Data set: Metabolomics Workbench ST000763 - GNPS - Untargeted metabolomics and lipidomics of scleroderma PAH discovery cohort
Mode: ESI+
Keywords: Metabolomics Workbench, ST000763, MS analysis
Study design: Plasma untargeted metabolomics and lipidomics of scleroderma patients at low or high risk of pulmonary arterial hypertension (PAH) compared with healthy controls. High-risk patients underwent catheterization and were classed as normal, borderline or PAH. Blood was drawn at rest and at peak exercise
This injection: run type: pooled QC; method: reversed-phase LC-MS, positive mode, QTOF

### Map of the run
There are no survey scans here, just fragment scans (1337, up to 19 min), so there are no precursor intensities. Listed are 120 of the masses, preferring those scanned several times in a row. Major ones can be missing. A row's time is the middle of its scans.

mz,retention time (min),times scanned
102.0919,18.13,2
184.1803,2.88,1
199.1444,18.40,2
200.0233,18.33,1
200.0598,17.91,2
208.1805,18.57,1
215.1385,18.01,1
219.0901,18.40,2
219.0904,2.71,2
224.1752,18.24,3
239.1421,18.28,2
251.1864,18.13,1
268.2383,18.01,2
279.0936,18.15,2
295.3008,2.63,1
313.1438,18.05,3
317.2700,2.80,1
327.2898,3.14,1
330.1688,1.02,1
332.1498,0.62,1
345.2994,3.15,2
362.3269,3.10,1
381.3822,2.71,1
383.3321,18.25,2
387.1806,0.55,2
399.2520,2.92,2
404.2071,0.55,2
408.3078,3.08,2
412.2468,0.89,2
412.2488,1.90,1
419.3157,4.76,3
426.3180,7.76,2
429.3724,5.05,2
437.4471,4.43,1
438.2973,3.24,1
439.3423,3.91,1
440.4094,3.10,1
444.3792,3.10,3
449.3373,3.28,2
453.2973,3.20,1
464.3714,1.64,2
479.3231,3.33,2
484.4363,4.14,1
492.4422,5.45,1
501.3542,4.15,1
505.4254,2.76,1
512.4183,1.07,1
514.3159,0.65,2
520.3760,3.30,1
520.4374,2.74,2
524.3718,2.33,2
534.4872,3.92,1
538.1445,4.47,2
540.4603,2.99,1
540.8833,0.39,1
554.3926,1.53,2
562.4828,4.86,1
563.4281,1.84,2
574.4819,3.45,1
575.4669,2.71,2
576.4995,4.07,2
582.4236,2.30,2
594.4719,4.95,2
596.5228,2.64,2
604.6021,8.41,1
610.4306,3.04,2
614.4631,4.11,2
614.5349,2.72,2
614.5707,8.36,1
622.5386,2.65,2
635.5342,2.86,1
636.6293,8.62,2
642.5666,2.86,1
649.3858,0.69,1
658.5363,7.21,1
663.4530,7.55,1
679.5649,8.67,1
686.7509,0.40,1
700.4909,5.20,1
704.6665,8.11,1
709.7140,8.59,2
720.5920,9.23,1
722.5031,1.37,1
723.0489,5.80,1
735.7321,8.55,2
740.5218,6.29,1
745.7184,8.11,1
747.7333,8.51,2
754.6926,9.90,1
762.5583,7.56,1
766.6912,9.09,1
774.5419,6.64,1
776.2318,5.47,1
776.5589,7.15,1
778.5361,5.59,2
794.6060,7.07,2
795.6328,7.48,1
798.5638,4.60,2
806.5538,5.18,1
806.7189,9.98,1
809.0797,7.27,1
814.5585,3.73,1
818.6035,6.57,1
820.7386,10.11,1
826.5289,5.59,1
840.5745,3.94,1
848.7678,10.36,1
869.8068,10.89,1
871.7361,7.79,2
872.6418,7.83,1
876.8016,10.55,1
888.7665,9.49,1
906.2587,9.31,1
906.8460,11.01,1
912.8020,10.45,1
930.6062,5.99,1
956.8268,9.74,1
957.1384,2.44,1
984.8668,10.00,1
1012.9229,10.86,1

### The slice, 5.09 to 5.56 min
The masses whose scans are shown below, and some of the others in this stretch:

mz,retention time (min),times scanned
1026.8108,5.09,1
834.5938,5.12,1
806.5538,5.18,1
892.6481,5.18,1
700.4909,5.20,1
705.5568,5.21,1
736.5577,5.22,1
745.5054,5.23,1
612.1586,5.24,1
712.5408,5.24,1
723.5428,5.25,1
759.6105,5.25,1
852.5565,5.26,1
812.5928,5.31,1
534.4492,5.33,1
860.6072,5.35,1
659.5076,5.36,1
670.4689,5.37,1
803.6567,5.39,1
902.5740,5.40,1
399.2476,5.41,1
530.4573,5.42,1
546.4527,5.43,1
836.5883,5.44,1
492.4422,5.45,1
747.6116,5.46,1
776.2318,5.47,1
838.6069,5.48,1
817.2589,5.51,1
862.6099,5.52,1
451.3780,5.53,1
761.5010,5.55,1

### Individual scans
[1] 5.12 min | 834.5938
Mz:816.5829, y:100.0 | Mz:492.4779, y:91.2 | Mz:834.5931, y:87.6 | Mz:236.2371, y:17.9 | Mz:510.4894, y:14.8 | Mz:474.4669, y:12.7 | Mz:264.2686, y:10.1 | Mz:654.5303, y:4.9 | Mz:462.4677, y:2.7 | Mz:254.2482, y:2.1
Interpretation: Tentatively the lipid Hex2Cer 32:1;O2 (C44H83NO13, [M+H]+).
Peak assignments: 834.5931 = precursor; 816.5829 = C44H82NO12+; 654.5303 = C38H72NO7+; 510.4894 = C32H64NO3+; 492.4779 = C32H62NO2+; 474.4669 = C32H60NO+; 264.2686 = C18H34N+; 236.2371 = C16H30N+

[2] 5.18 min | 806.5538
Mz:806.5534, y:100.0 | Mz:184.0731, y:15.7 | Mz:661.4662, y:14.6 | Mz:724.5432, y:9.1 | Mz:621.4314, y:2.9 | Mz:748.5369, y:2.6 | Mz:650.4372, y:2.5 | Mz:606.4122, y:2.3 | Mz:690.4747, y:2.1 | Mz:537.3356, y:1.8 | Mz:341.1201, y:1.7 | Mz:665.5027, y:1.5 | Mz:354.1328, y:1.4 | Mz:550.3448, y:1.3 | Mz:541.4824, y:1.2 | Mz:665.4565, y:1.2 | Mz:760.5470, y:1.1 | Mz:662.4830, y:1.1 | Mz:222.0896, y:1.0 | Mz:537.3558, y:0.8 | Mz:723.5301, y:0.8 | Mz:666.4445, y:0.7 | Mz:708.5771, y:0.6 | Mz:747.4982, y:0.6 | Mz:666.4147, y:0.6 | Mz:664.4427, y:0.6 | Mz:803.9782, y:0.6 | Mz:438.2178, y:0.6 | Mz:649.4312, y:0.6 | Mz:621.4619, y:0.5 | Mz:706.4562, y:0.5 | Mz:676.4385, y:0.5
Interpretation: Tentative composition C42H81NO11P+.
Peak assignments: 806.5534 = precursor; 760.5470 = C41H79NO9P+; 665.5027 = C39H69O8+; 650.4372 = C33H65NO9P+; 606.4122 = C31H61NO8P+; 541.4824 = C33H65O5+; 537.3558 = C27H54O8P+; 222.0896 = C8H17NO4P+; 184.0731 = C5H15NO4P+

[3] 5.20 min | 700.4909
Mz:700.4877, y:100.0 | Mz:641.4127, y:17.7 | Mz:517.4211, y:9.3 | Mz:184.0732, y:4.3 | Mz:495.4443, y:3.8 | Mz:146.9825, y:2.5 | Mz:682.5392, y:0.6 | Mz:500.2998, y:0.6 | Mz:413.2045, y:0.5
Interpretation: Tentative: PC 28:0 (C36H72NO8P, [M+Na]+).
Peak assignments: 700.4877 = precursor; 641.4127 = C33H63NaO8P+; 517.4211 = C31H58NaO4+; 413.2045 = C19H35NaO6P+; 146.9825 = C2H5NaO4P+

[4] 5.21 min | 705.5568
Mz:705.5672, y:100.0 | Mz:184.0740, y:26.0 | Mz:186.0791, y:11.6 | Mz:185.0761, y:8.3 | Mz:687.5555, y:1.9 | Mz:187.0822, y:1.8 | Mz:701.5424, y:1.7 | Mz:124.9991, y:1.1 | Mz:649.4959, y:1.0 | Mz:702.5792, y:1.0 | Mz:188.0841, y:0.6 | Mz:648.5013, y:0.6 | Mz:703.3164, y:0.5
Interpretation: Tentatively the lipid SM 33:1;O3 (C38H77N2O7P, [M+H]+).
Peak assignments: 186.0791 = C11H10N2O+•; 184.0740 = C5H15NO4P+

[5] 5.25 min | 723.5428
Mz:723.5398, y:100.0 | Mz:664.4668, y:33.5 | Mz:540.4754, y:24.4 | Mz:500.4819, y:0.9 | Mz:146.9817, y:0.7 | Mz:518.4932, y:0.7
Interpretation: Tentatively the lipid SM 34:2;O2 (C39H77N2O6P, [M+Na]+).
Peak assignments: 723.5398 = precursor; 664.4668 = C36H68NNaO6P+

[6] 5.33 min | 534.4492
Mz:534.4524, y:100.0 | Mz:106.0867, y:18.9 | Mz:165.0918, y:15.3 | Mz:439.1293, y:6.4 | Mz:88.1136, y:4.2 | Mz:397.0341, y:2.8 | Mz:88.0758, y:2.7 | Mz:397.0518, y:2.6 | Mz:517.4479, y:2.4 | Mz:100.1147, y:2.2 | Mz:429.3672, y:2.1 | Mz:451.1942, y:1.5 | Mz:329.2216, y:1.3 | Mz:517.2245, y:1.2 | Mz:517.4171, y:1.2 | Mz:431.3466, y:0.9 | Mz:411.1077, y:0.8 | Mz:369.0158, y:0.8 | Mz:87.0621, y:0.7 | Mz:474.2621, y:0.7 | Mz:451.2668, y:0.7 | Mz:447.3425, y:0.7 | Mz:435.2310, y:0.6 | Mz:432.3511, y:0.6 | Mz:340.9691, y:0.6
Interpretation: Small ions: 106.0867 C4H12NO2+, 88.0758 C4H10NO+.

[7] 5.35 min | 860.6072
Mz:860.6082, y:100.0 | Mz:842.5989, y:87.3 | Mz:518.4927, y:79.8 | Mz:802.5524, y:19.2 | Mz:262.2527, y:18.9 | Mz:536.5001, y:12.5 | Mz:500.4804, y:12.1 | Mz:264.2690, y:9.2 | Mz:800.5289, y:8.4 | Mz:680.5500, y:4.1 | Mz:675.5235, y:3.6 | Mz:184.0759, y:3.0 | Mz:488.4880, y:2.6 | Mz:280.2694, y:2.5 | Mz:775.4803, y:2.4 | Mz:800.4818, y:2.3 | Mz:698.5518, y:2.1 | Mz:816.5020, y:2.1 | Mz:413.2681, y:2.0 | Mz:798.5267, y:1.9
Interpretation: Tentatively the lipid Hex2Cer 34:2;O2 (C46H85NO13, [M+H]+).
Peak assignments: 860.6082 = precursor; 842.5989 = C46H84NO12+; 680.5500 = C40H74NO7+; 536.5001 = C34H66NO3+; 518.4927 = C34H64NO2+; 264.2690 = C18H34N+; 262.2527 = C18H32N+

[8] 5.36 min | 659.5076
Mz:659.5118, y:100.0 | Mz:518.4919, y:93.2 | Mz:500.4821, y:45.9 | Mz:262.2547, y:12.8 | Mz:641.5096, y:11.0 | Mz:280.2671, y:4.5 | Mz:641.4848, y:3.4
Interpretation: Likely formula C36H71N2O6P ([M+H]+, ion C36H72N2O6P+). This scan alone may not settle the call.
Peak assignments: 659.5118 = precursor; 518.4919 = C34H64NO2+; 500.4821 = C34H62NO+; 262.2547 = C18H32N+

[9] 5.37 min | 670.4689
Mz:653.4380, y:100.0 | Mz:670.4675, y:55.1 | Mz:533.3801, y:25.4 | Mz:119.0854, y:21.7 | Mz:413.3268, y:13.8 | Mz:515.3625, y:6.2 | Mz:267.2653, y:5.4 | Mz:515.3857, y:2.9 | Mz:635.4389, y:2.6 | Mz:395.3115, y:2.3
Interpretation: Likely formula C40H60O7 ([M+NH4]+, ion C40H64NO7+).
Peak assignments: 670.4675 = precursor; 653.4380 = C40H61O7+; 533.3801 = C32H53O6+; 413.3268 = C24H45O5+; 119.0854 = C9H11+

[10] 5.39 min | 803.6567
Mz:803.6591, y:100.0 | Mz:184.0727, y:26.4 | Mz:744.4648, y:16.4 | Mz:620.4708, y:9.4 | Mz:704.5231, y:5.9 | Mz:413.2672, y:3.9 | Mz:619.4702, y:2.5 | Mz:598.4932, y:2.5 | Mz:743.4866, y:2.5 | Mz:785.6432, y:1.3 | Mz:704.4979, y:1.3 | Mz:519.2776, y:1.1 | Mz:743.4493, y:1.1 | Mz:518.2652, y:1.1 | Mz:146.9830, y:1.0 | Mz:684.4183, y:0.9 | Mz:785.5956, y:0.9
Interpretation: Tentative composition C45H92N2O7P+. This scan alone may not settle the call.

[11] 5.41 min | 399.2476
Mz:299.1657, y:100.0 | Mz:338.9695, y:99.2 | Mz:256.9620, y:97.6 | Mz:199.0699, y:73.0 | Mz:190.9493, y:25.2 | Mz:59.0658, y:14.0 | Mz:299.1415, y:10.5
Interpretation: Tentative composition C18H40O7P+.

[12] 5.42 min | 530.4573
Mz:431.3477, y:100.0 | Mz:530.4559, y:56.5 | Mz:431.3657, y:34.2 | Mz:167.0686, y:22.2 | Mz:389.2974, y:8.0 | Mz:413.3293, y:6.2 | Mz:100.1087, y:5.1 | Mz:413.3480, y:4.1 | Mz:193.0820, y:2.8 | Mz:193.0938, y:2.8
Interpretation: Composition C34H60NO3+; not identified further. This scan alone may not settle the call. Some main peaks are unassigned, so the spectrum may be mixed.

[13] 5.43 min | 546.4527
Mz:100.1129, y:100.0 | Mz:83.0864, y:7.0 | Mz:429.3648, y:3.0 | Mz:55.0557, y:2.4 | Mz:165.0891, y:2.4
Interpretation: Tentative composition C34H60NO4+. This scan alone may not settle the call.
Peak assignments: 100.1129 = C6H14N+; 83.0864 = C6H11+

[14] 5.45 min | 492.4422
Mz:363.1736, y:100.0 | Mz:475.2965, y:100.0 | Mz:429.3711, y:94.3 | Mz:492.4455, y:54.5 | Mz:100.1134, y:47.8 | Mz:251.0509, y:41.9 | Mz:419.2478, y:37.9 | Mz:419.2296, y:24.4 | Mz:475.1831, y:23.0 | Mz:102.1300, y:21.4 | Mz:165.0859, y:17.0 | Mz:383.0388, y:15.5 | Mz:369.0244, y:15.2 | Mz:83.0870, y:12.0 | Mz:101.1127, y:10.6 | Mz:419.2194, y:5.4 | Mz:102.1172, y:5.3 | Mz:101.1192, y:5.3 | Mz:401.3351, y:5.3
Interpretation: Tentative composition C31H58NO3+. This scan alone may not settle the call.

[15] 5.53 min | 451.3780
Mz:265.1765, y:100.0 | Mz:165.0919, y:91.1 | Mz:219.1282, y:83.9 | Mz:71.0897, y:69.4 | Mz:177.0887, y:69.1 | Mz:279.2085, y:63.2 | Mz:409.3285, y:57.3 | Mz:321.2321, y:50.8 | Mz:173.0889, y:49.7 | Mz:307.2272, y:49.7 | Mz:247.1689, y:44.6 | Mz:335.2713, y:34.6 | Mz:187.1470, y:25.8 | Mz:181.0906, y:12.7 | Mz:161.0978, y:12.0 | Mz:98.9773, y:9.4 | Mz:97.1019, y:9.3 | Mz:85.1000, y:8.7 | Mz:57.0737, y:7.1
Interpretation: Small ions: 165.0919 C10H13O2+, 97.1019 C7H13+.

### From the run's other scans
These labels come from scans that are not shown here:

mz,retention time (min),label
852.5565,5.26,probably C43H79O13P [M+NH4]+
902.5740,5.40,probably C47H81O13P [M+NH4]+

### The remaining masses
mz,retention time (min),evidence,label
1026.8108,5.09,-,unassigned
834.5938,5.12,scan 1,"tentatively Hex2Cer 32:1;O2, C44H83NO13 [M+H]+"
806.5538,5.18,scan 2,tentatively C42H81NO11P+
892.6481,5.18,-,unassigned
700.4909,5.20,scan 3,"tentatively PC 28:0 or an isomer, C36H72NO8P [M+Na]+"
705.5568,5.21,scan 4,"tentatively SM 33:1;O3, C38H77N2O7P [M+H]+"
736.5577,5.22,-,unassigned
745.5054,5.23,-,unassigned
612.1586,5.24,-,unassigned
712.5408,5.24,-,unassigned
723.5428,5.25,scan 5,"tentatively SM 34:2;O2, C39H77N2O6P [M+Na]+"
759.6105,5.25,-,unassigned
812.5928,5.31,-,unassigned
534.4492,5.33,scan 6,unassigned
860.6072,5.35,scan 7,"tentatively Hex2Cer 34:2;O2, C46H85NO13 [M+H]+"
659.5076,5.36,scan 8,probably C36H71N2O6P [M+H]+
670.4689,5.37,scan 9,probably C40H60O7 [M+NH4]+
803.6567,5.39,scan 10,tentatively C45H92N2O7P+
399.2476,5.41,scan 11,tentatively C18H40O7P+
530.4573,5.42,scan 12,probably C34H60NO3+ (the spectrum may be mixed)
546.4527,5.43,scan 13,tentatively C34H60NO4+
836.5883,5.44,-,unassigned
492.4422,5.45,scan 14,tentatively C31H58NO3+
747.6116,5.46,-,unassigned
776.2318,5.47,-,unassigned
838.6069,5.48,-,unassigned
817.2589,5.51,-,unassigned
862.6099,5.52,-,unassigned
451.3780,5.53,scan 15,unassigned
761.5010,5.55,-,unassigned